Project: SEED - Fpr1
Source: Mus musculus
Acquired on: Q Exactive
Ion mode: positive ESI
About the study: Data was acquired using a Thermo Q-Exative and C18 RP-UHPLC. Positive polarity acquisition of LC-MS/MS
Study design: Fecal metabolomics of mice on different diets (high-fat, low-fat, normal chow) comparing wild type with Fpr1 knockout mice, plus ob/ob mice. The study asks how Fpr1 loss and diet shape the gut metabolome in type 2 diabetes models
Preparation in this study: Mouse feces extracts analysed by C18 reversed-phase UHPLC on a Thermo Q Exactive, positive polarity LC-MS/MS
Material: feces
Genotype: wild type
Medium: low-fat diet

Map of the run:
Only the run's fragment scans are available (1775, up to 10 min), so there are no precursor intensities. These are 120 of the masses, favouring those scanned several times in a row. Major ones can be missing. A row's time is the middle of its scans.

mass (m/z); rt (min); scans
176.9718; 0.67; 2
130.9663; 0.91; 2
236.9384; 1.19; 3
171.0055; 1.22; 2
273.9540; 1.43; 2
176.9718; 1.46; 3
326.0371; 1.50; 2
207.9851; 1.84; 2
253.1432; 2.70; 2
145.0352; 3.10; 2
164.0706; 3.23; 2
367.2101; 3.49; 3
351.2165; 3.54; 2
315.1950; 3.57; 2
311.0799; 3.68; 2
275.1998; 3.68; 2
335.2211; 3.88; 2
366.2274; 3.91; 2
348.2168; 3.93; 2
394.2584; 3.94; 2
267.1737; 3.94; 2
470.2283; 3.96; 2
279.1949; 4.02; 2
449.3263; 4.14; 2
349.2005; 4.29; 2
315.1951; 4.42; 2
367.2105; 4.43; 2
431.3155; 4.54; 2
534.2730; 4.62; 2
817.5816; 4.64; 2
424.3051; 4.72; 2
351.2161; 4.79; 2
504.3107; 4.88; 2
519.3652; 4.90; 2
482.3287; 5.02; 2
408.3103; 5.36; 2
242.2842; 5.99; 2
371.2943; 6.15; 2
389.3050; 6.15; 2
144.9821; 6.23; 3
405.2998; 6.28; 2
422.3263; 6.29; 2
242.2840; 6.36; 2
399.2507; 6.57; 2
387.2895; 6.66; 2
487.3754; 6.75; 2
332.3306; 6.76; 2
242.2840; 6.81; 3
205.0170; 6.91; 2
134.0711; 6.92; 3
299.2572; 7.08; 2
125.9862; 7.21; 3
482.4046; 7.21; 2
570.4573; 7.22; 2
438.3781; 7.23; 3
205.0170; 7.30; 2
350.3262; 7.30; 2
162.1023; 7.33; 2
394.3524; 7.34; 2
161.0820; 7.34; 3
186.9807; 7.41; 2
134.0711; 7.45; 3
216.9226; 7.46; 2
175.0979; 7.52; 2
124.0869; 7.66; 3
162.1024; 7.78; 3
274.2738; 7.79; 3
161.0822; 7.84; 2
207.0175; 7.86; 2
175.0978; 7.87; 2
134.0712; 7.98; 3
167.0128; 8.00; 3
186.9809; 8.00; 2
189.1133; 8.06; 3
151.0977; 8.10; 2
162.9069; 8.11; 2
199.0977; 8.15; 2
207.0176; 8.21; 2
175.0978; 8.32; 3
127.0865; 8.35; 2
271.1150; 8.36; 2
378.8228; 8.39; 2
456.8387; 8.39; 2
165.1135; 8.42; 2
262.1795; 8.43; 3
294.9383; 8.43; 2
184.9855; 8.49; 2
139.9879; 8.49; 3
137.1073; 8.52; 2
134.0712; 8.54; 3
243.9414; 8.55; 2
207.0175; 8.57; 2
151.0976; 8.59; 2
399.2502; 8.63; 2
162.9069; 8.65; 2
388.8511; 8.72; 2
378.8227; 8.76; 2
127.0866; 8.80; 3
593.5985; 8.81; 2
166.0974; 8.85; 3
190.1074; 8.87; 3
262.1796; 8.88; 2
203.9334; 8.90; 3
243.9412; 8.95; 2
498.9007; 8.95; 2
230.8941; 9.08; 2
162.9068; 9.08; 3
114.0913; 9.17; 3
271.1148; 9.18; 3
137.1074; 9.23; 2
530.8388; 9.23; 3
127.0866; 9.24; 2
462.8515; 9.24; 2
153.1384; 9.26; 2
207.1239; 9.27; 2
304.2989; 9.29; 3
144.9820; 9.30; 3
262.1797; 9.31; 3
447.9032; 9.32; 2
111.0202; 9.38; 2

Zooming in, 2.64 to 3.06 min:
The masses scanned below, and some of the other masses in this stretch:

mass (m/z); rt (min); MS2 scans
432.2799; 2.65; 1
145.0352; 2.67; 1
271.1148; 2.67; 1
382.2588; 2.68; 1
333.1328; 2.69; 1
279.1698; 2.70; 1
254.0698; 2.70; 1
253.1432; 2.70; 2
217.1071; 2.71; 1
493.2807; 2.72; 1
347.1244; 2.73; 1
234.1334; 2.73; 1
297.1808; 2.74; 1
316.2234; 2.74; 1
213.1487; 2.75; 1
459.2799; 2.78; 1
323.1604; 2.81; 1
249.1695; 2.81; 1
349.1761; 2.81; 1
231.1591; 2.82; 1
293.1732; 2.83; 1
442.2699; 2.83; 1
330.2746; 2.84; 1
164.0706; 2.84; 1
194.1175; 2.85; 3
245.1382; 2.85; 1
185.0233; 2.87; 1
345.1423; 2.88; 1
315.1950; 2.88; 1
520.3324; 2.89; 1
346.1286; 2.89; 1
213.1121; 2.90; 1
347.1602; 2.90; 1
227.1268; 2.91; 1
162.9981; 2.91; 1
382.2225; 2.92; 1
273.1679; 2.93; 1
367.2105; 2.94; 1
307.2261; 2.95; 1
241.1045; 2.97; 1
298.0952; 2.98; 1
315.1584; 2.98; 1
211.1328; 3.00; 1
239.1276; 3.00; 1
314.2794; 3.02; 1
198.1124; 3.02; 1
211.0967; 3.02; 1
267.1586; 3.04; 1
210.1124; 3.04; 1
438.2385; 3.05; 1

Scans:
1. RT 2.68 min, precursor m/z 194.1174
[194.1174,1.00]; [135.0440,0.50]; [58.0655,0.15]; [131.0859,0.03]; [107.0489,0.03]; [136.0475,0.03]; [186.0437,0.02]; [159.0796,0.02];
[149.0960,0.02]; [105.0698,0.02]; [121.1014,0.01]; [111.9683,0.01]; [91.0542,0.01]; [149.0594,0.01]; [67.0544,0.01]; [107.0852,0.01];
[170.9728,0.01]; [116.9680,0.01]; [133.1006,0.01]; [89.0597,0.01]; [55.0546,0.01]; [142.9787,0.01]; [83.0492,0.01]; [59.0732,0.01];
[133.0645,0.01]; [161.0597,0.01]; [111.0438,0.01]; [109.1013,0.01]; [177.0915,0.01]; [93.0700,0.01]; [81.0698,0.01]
Tentatively (4-carboxyphenyl)methyl-trimethylazanium, C[N+](C)(C)Cc1ccc(C(=O)O)cc1 (C11H16NO2, [M]+).
Structure candidates for C11H16NO2 [M]+, most likely first:
  (4-carboxyphenyl)methyl-trimethylazanium, C[N+](C)(C)Cc1ccc(C(=O)O)cc1: 55%
  (3-carboxyphenyl)methyl-trimethylazanium, C[N+](C)(C)Cc1cccc(C(=O)O)c1: 6%
  something else: 39%
Annotated peaks:
  194.1174: C11H16NO2+ (precursor)
  135.0440: C8H7O2+ loss of C3H9N
  131.0859: C10H11+ loss of CH5NO2
  107.0489: C7H7O+ loss of C4H9NO
  58.0655: C3H8N+ loss of C8H8O2

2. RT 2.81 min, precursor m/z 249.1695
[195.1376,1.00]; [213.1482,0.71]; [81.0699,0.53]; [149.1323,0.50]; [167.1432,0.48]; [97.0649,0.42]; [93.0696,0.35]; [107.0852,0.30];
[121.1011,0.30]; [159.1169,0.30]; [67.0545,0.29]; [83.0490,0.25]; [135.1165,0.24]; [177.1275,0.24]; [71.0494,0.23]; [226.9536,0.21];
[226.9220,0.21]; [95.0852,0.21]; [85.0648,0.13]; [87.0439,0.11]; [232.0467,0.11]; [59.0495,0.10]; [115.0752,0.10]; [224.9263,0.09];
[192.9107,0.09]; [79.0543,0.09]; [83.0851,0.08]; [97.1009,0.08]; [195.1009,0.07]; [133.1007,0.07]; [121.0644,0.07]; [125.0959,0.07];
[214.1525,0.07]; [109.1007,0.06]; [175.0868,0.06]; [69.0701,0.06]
Likely formula C12H24O5 ([M+H]+, ion C12H25O5+).
Structure candidates for C12H24O5 [M+H]+, most likely first:
  O=C(O)CCCCCCCCC(O)C(O)CO (in silico): 9%
  O=C(O)CCCCCCCC(O)C(O)CCO (in silico): 3%
  something else: 88%
Annotated peaks:
  213.1482: C12H21O3+ loss of 2 H2O
  195.1376: C12H19O2+ loss of 3 H2O
  177.1275: C12H17O+
  167.1432: C11H19O+
  159.1169: C12H15+
  149.1323: C11H17+
  135.1165: C10H15+
  133.1007: C10H13+
  125.0959: C8H13O+
  121.1011: C9H13+
  121.0644: C8H9O+
  115.0752: C6H11O2+ loss of C6H14O3
  109.1007: C8H13+
  107.0852: C8H11+
  97.1009: C7H13+ loss of C5H12O5
  97.0649: C6H9O+
  95.0852: C7H11+
  93.0696: C7H9+
  87.0439: C4H7O2+ loss of C8H18O3
  85.0648: C5H9O+ loss of C7H16O4
  83.0851: C6H11+ loss of C6H14O5
  83.0490: C5H7O+
  81.0699: C6H9+
  79.0543: C6H7+
  71.0494: C4H7O+ loss of C8H18O4
  69.0701: C5H9+ loss of C7H16O5
  67.0545: C5H7+
  59.0495: C3H7O+ loss of C9H18O4

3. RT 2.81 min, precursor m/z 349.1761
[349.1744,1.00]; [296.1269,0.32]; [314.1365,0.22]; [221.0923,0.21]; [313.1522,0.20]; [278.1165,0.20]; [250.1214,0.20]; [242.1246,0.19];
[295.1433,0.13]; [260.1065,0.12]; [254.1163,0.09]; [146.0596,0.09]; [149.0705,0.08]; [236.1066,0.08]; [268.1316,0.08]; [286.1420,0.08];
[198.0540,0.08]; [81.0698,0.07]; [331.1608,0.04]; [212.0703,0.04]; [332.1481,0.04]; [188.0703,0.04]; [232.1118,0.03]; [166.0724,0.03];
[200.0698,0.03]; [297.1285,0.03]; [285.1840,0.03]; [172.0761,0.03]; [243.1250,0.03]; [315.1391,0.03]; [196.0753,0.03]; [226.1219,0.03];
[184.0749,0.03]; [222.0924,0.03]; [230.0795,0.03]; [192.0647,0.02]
Small ions: 166.0724 C6H8N5O+, 149.0705 C8H9N2O+, 146.0596 C9H8NO+, 81.0698 C6H9+.

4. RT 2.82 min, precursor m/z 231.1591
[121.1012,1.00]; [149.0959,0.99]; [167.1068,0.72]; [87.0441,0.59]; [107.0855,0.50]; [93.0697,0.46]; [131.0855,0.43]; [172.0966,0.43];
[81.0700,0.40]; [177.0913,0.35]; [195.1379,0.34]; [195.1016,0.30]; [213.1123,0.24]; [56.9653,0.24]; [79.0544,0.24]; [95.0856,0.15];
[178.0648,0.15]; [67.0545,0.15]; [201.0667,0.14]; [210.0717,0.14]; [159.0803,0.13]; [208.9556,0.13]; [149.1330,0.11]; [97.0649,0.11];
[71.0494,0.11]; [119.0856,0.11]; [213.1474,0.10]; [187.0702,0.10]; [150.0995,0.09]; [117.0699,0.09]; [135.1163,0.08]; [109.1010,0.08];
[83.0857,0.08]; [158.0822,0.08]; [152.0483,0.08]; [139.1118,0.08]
Ion formula C12H23O4+; adduct and structure open.
Annotated peaks:
  195.1379: C12H19O2+ loss of 2 H2O
  167.1068: C10H15O2+
  149.1330: C11H17+
  149.0959: C10H13O+
  139.1118: C9H15O+ loss of C3H8O3
  135.1163: C10H15+
  131.0855: C10H11+
  121.1012: C9H13+
  119.0856: C9H11+
  117.0699: C9H9+
  109.1010: C8H13+ loss of C4H10O4
  107.0855: C8H11+
  97.0649: C6H9O+ loss of C6H14O3
  95.0856: C7H11+ loss of C5H12O4
  93.0697: C7H9+
  87.0441: C4H7O2+ loss of C8H16O2
  83.0857: C6H11+ loss of C6H12O4
  81.0700: C6H9+ loss of C6H14O4
  79.0544: C6H7+
  71.0494: C4H7O+ loss of C8H16O3
  67.0545: C5H7+ loss of C7H16O4

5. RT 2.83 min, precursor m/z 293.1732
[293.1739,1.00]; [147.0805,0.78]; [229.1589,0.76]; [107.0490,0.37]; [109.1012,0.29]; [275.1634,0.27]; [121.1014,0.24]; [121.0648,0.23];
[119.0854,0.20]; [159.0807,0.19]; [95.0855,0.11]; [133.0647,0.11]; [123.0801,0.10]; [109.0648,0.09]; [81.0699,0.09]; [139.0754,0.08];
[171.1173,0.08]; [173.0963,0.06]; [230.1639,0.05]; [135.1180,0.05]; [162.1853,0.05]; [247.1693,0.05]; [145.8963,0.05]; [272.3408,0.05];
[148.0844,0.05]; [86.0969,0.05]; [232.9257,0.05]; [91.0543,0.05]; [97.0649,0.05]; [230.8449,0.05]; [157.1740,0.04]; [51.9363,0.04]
Likely formula C17H24O4 ([M+H]+, ion C17H25O4+).
Structure candidates for C17H24O4 [M+H]+, most likely first:
  CC1(C(=O)O)CCCC2(C)C1CCC1=CC(=O)CCC12O: 33%
  Aquilarabietic acid K, CC1(C(=O)O)CCCC2(C)C3CCC(=O)CC3C(=O)CC12: 3%
  something else: 64%
Annotated peaks:
  293.1739: C17H25O4+ (precursor)
  275.1634: C17H23O3+ loss of H2O
  247.1693: C16H23O2+ loss of CH2O2
  229.1589: C16H21O+ loss of CH2O2 + H2O
  173.0963: C12H13O+ loss of C5H12O3
  171.1173: C13H15+ loss of C4H10O4
  159.0807: C11H11O+ loss of C6H14O3
  147.0805: C10H11O+ loss of C7H14O3
  139.0754: C8H11O2+ loss of C9H14O2
  133.0647: C9H9O+ loss of C8H16O3
  123.0801: C8H11O+ loss of C9H14O3
  121.1014: C9H13+ loss of C8H12O4
  121.0648: C8H9O+ loss of C9H16O3
  119.0854: C9H11+ loss of C8H14O4
  109.1012: C8H13+ loss of C9H12O4
  109.0648: C7H9O+ loss of C10H16O3
  107.0490: C7H7O+ loss of C10H18O3
  97.0649: C6H9O+ loss of C11H16O3
  95.0855: C7H11+ loss of C10H14O4
  91.0543: C7H7+
  81.0699: C6H9+

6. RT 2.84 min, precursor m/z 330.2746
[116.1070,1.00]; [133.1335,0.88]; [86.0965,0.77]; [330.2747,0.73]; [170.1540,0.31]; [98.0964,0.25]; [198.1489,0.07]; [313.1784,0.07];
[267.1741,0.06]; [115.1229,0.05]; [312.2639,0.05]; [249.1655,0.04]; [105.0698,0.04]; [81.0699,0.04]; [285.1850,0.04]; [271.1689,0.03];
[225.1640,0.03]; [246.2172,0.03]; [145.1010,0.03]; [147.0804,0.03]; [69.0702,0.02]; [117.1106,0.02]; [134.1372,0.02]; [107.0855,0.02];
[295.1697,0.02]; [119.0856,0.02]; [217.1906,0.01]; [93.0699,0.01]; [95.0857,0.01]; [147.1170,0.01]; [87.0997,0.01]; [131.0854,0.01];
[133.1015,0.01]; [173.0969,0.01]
Likely formula C17H35N3O3 ([M+H]+, ion C17H36N3O3+).
Annotated peaks:
  330.2747: C17H36N3O3+ (precursor)
  312.2639: C17H34N3O2+ loss of H2O
  198.1489: C11H20NO2+ loss of C6H16N2O
  170.1540: C10H20NO+ loss of C7H16N2O2
  133.1335: C6H17N2O+ loss of C11H19NO2
  116.1070: C6H14NO+
  115.1229: C6H15N2+
  98.0964: C6H12N+
  86.0965: C5H12N+

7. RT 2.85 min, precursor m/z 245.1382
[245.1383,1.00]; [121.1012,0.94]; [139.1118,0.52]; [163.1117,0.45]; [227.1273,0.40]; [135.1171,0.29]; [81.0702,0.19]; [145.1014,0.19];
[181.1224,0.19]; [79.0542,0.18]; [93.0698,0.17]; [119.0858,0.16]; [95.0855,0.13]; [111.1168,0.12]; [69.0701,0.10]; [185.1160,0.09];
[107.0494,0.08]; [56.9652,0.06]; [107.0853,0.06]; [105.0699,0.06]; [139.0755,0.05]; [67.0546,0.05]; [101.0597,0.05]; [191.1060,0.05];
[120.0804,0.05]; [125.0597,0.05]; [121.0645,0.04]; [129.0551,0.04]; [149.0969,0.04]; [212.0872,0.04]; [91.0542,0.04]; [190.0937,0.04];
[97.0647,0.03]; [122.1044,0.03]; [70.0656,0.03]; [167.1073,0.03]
Likely formula C12H20O5 ([M+H]+, ion C12H21O5+).
Structure candidates for C12H20O5 [M+H]+, most likely first:
  Pandangolide 1a, CC1CCCCCC(O)C(=O)C(O)CC(=O)O1: 9%
  6-[5-(carboxymethyl)oxolan-2-yl]hexanoic acid, O=C(O)CCCCCC1CCC(CC(=O)O)O1: 5%
  O=C(O)CCCCCCCC1OC(=O)CC1O: 3%
  something else: 83%
Annotated peaks:
  245.1383: C12H21O5+ (precursor)
  227.1273: C12H19O4+ loss of H2O
  191.1060: C12H15O2+ loss of 3 H2O
  181.1224: C11H17O2+ loss of CH2O2 + H2O
  163.1117: C11H15O+
  149.0969: C10H13O+
  145.1014: C11H13+
  139.1118: C9H15O+ loss of C3H6O4
  139.0755: C8H11O2+ loss of C4H10O3
  135.1171: C10H15+ loss of C2H6O5
  129.0551: C6H9O3+ loss of C6H12O2
  125.0597: C7H9O2+ loss of C5H12O3
  121.1012: C9H13+ loss of C3H8O5
  121.0645: C8H9O+
  119.0858: C9H11+
  111.1168: C8H15+ loss of C4H6O5
  107.0853: C8H11+ loss of C4H10O5
  107.0494: C7H7O+
  105.0699: C8H9+
  101.0597: C5H9O2+ loss of C7H12O3
  95.0855: C7H11+ loss of C5H10O5
  93.0698: C7H9+ loss of C5H12O5
  91.0542: C7H7+
  81.0702: C6H9+ loss of C6H12O5
  79.0542: C6H7+ loss of C6H14O5
  69.0701: C5H9+ loss of C7H12O5
  67.0546: C5H7+ loss of C7H14O5

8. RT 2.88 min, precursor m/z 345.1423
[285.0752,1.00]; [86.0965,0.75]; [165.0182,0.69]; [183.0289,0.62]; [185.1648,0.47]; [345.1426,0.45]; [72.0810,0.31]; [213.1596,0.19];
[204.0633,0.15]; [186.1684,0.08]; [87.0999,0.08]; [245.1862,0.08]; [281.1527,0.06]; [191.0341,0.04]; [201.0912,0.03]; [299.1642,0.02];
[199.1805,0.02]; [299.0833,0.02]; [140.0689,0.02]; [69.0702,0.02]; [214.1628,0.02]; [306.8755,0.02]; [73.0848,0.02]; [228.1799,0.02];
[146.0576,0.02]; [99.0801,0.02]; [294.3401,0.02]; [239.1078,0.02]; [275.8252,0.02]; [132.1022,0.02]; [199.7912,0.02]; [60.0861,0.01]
Tentative composition C14H17N8O3+. Possibly formed in the source.

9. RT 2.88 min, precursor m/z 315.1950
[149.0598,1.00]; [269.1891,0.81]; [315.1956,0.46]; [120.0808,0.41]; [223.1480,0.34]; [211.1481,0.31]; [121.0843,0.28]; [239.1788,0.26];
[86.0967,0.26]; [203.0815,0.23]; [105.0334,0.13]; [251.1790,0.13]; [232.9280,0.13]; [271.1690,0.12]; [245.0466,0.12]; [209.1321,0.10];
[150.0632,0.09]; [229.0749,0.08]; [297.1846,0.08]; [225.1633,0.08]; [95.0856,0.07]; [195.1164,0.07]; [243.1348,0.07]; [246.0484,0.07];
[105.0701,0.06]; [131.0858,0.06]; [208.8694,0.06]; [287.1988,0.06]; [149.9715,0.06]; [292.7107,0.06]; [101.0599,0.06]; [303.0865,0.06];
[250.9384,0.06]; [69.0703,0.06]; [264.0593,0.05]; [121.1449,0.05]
Mass differences fit CH2O2 to 269.1891, CH2O2 + H2O to 251.1790. Small ions: 131.0858 C10H11+, 120.0808 C8H10N+, 105.0701 C8H9+, 101.0599 C5H9O2+, 95.0856 C7H11+, 86.0967 C5H12N+, 69.0703 C5H9+.

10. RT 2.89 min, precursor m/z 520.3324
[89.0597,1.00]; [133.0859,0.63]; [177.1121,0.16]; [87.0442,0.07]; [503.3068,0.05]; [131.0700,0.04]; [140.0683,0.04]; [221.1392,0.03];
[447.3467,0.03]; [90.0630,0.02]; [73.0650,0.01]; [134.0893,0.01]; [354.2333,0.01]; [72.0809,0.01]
Level 2: undecaethylene glycol | C22H46O12 | [M+NH4]+ | OCCOCCOCCOCCOCCOCCOCCOCCOCCOCCOCCO.
Annotated peaks:
  503.3068: C22H47O12+ loss of NH3
  221.1392: C10H21O5+ (piece *CCOCCOCCOCCOCCO)
  177.1121: C8H17O4+ (piece *CCOCCOCCOCCO)
  133.0859: C6H13O3+ (piece *CCOCCOCCO)
  131.0700: C6H11O3+
  89.0597: C4H9O2+ (piece *CCOCCO)
  87.0442: C4H7O2+
  73.0650: C4H9O+

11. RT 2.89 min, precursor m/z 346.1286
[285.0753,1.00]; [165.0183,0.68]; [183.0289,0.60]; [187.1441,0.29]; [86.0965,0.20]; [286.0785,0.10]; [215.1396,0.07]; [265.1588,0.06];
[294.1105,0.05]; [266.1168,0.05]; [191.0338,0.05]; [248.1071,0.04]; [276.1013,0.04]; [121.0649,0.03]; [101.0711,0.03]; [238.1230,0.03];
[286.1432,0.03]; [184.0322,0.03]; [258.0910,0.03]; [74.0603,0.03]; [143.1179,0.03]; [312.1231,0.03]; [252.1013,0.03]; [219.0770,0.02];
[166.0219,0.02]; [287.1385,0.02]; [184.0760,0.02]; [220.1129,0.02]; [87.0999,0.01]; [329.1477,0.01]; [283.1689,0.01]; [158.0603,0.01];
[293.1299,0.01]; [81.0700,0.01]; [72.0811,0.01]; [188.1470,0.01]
Likely formula C18H19NO6 ([M+H]+, ion C18H20NO6+).
Structure candidates for C18H19NO6 [M+H]+, most likely first:
  O=C1CC(c2ccc(O)cc2)Oc2cc(O)c(CNCCO)c(O)c21 (in silico): 19%
  something else: 81%
Annotated peaks:
  285.0753: C16H13O5+ loss of C2H7NO
  266.1168: C17H16NO2+ loss of CH4O4
  248.1071: C17H14NO+
  191.0338: C10H7O4+ loss of C8H13NO2
  183.0289: C8H7O5+ loss of C10H13NO
  165.0183: C8H5O4+ loss of C10H15NO2
  86.0965: C5H12N+

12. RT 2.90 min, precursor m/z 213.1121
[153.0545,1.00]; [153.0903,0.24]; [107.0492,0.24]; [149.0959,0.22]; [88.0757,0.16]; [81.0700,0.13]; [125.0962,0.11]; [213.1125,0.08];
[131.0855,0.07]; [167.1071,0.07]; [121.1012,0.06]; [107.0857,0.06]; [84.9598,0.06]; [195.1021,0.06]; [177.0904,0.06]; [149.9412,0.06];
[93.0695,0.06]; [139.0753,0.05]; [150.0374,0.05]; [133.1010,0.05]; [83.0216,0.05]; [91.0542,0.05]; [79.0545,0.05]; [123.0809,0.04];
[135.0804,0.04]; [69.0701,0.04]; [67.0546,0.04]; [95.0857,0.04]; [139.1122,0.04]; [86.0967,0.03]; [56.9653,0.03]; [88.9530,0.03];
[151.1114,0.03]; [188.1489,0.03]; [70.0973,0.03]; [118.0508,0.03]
Likely formula C11H16O4 ([M+H]+, ion C11H17O4+).
Annotated peaks:
  213.1125: C11H17O4+ (precursor)
  195.1021: C11H15O3+ loss of H2O
  177.0904: C11H13O2+ loss of 2 H2O
  167.1071: C10H15O2+ loss of CH2O2
  153.0903: C9H13O2+ loss of C2H4O2
  153.0545: C8H9O3+ loss of C3H8O
  149.0959: C10H13O+ loss of CH2O2 + H2O
  139.0753: C8H11O2+ loss of C3H6O2
  135.0804: C9H11O+ loss of C2H6O3
  133.1010: C10H13+ loss of CH4O4
  131.0855: C10H11+
  125.0962: C8H13O+ loss of C3H4O3
  123.0809: C8H11O+ loss of C3H6O3
  121.1012: C9H13+ loss of C2H4O4
  107.0857: C8H11+ loss of C3H6O4
  107.0492: C7H7O+ loss of C4H10O3
  95.0857: C7H11+ loss of C4H6O4
  93.0695: C7H9+ loss of C4H8O4
  91.0542: C7H7+ loss of C4H10O4
  81.0700: C6H9+ loss of C5H8O4
  79.0545: C6H7+ loss of C5H10O4
  69.0701: C5H9+ loss of C6H8O4
  67.0546: C5H7+ loss of C6H10O4

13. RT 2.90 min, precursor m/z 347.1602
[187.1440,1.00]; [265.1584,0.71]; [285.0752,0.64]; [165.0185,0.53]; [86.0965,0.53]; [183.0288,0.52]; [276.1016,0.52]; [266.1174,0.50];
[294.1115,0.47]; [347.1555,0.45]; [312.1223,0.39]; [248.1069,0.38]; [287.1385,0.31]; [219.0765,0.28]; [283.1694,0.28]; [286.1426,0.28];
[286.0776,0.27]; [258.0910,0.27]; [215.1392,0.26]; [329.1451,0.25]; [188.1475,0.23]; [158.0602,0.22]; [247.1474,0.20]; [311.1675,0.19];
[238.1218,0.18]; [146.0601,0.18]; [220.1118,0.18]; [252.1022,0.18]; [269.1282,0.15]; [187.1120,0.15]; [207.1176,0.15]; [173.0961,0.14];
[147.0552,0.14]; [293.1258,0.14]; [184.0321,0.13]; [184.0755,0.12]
Tentative composition C18H23N2O5+.
Annotated peaks:
  312.1223: C18H18NO4+ loss of H2O + NH3
  293.1258: C15H19NO5+•
  287.1385: C16H19N2O3+ loss of C2H4O2
  276.1016: C18H14NO2+
  269.1282: C16H17N2O2+ loss of C2H6O3
  266.1174: C17H16NO2+
  258.0910: C18H12NO+
  252.1022: C16H14NO2+
  248.1069: C17H14NO+
  238.1218: C16H16NO+ loss of C2H7NO4
  220.1118: C16H14N+
  219.0765: C11H11N2O3+ loss of C7H12O2
  215.1392: C10H19N2O3+ loss of C8H4O2
  207.1176: C16H15+ loss of C2H8N2O5
  187.1120: C13H15O+ loss of C5H8N2O4
  184.0755: C12H10NO+ loss of C6H13NO4
  183.0288: C8H7O5+ loss of C10H16N2
  173.0961: C12H13O+ loss of C6H10N2O4
  165.0185: C8H5O4+ loss of C10H18N2O
  158.0602: C10H8NO+ loss of C8H15NO4
  147.0552: C8H7N2O+
  146.0601: C9H8NO+
  86.0965: C5H12N+

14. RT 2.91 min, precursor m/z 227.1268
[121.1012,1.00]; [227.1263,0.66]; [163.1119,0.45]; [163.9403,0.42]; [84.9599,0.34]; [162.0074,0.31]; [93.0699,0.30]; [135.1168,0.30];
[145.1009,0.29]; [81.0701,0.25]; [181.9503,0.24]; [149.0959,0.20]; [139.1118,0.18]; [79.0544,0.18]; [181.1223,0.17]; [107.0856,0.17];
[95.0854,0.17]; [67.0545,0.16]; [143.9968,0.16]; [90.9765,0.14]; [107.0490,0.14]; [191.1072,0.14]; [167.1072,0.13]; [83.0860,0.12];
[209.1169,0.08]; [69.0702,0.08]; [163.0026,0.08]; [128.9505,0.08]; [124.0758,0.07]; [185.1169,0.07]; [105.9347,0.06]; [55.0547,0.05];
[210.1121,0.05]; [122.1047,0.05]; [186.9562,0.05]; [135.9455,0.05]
Comes out with scan 7, and together they fit one molecule, C12H20O5, as [M+H]+ there and [M+H-H2O]+ here. From this scan alone: Mass differences fit CH2O2 to 181.1223, CH2O2 + H2O to 163.1119, C5H8O4 to 95.0854, C6H10O4 to 81.0701. Small ions: 163.1119 C11H15O+, 149.0959 C10H13O+, 139.1118 C9H15O+, 135.1168 C10H15+, 121.1012 C9H13+, 107.0856 C8H11+, 107.0490 C7H7O+, 95.0854 C7H11+, 93.0699 C7H9+, 83.0860 C6H11+, 81.0701 C6H9+, 79.0544 C6H7+, 69.0702 C5H9+, 67.0545 C5H7+, 55.0547 C4H7+.

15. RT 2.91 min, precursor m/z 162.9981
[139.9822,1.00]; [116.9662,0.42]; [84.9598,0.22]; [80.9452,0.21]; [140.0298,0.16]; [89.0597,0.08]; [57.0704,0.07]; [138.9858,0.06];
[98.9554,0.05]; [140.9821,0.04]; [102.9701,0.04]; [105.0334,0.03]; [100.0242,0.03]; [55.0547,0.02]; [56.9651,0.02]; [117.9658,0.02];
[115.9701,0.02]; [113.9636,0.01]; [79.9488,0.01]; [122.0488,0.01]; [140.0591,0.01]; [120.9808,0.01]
Likely inorganic or metal-containing ion.

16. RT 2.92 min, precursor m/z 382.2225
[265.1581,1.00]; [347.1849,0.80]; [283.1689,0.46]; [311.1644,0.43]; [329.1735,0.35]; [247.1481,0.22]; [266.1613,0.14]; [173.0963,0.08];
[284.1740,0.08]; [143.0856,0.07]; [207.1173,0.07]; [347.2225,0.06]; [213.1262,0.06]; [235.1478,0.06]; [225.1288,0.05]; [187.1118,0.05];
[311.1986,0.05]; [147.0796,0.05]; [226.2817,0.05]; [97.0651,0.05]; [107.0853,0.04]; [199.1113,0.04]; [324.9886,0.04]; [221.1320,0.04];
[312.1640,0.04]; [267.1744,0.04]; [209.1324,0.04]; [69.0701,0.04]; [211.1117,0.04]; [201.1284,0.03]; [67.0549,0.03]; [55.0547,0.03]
Likely formula C20H28O6 ([M+NH4]+, ion C20H32NO6+).
Annotated peaks:
  347.1849: C20H27O5+ loss of H2O + NH3
  311.1644: C20H23O3+
  283.1689: C19H23O2+
  267.1744: C19H23O+
  265.1581: C19H21O+
  247.1481: C19H19+
  235.1478: C18H19+
  221.1320: C17H17+
  207.1173: C16H15+
  199.1113: C14H15O+
  187.1118: C13H15O+ loss of C7H17NO5
  173.0963: C12H13O+
  147.0796: C10H11O+
  143.0856: C11H11+
  107.0853: C8H11+
  97.0651: C6H9O+

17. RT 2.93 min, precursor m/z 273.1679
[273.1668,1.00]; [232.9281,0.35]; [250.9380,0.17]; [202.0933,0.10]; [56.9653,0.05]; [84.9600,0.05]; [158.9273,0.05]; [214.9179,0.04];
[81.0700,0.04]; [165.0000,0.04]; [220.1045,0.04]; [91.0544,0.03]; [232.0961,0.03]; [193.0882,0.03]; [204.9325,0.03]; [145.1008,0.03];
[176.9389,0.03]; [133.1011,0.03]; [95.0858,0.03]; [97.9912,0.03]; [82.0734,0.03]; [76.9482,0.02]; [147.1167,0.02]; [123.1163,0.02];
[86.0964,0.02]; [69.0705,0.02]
Tentative composition C12H26NaO5+. This ion alone may not settle the call.

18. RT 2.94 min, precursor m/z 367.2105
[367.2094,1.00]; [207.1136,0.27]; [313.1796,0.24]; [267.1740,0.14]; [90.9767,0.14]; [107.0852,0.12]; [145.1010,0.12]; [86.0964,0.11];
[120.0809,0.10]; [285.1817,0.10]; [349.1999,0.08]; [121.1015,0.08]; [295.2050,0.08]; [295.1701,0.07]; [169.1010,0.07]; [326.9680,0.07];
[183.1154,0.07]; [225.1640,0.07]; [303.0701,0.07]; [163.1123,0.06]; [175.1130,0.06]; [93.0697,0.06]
Mass differences fit H2O to 349.1999, 3 H2O to 313.1796. Small ions: 169.1010 C13H13+, 145.1010 C11H13+, 121.1015 C9H13+, 120.0809 C8H10N+, 107.0852 C8H11+, 93.0697 C7H9+, 86.0964 C5H12N+.

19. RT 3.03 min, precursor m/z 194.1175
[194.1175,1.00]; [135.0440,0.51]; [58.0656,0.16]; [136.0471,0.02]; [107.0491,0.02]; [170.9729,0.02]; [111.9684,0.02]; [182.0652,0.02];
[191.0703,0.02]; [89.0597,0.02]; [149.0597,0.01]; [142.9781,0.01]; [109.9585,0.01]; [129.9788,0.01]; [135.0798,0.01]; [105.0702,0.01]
Tentatively (4-carboxyphenyl)methyl-trimethylazanium, C[N+](C)(C)Cc1ccc(C(=O)O)cc1 (C11H16NO2, [M]+).
Structure candidates for C11H16NO2 [M]+, most likely first:
  (4-carboxyphenyl)methyl-trimethylazanium, C[N+](C)(C)Cc1ccc(C(=O)O)cc1: 57%
  (3-carboxyphenyl)methyl-trimethylazanium, C[N+](C)(C)Cc1cccc(C(=O)O)c1: 6%
  something else: 37%
Annotated peaks:
  194.1175: C11H16NO2+ (precursor)
  135.0440: C8H7O2+ loss of C3H9N
  107.0491: C7H7O+ loss of C4H9NO
  58.0656: C3H8N+ loss of C8H8O2

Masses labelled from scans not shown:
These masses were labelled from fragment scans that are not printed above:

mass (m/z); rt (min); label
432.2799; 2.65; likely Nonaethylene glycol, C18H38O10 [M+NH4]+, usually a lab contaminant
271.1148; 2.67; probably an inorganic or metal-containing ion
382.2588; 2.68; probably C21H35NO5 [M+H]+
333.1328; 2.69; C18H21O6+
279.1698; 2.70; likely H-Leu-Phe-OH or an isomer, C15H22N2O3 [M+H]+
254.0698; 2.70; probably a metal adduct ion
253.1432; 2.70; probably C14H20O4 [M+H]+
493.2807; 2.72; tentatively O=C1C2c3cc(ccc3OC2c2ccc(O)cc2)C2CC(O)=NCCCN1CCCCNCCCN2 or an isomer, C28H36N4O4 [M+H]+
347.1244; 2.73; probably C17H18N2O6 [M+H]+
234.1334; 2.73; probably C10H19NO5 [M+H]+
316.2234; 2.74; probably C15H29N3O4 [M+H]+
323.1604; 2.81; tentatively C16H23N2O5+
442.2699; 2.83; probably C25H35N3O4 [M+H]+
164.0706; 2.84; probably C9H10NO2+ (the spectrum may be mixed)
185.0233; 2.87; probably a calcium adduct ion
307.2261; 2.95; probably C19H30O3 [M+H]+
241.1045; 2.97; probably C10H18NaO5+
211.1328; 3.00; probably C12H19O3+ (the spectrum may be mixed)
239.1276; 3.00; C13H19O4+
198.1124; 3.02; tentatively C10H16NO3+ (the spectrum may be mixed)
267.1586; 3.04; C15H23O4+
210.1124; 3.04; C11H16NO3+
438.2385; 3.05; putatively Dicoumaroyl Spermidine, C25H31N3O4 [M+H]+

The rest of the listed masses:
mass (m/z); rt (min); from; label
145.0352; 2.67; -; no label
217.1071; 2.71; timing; probably [M+H-NH3]+ of the molecule that gives 234.1334 (C10H19NO5)
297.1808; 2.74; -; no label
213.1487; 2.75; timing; probably [M+H-2H2O]+ of the molecule that gives 249.1695 (C12H24O5)
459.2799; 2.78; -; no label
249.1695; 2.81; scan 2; probably C12H24O5 [M+H]+
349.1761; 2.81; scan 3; no label
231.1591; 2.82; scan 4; C12H23O4+
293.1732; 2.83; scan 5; probably C17H24O4 [M+H]+
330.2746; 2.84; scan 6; probably C17H35N3O3 [M+H]+
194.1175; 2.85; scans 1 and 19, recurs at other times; tentatively (4-carboxyphenyl)methyl-trimethylazanium, C11H16NO2 [M]+, usually a lab contaminant (perhaps background, or a peak's tail)
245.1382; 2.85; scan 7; probably C12H20O5 [M+H]+
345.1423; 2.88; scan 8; tentatively C14H17N8O3+
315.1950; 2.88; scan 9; no label
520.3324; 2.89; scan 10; putatively undecaethylene glycol, C22H46O12 [M+NH4]+, usually a lab contaminant
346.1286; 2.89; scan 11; probably C18H19NO6 [M+H]+
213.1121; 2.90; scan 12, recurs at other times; probably C11H16O4 [M+H]+ (perhaps background, or a peak's tail)
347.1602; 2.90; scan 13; tentatively C18H23N2O5+
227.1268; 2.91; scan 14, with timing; probably [M+H-H2O]+ of the molecule that gives 245.1382 (C12H20O5)
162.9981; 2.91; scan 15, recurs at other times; probably an inorganic or metal-containing ion (perhaps background, or a peak's tail)
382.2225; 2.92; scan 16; probably C20H28O6 [M+NH4]+
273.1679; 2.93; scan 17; tentatively C12H26NaO5+
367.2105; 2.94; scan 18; no label
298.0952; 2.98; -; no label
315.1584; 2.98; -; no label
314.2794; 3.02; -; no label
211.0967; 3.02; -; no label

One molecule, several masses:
- At 2.73 min, 2 masses probably come from one molecule, C10H19NO5: 234.1334 [M+H]+ and 217.1071 [M+H-NH3]+.
- At 2.81 min, 2 masses probably come from one molecule, C12H24O5: 249.1695 [M+H]+ and 213.1487 [M+H-2H2O]+.
- At 2.85 min, 2 masses probably come from one molecule, C12H20O5: 245.1382 [M+H]+ and 227.1268 [M+H-H2O]+.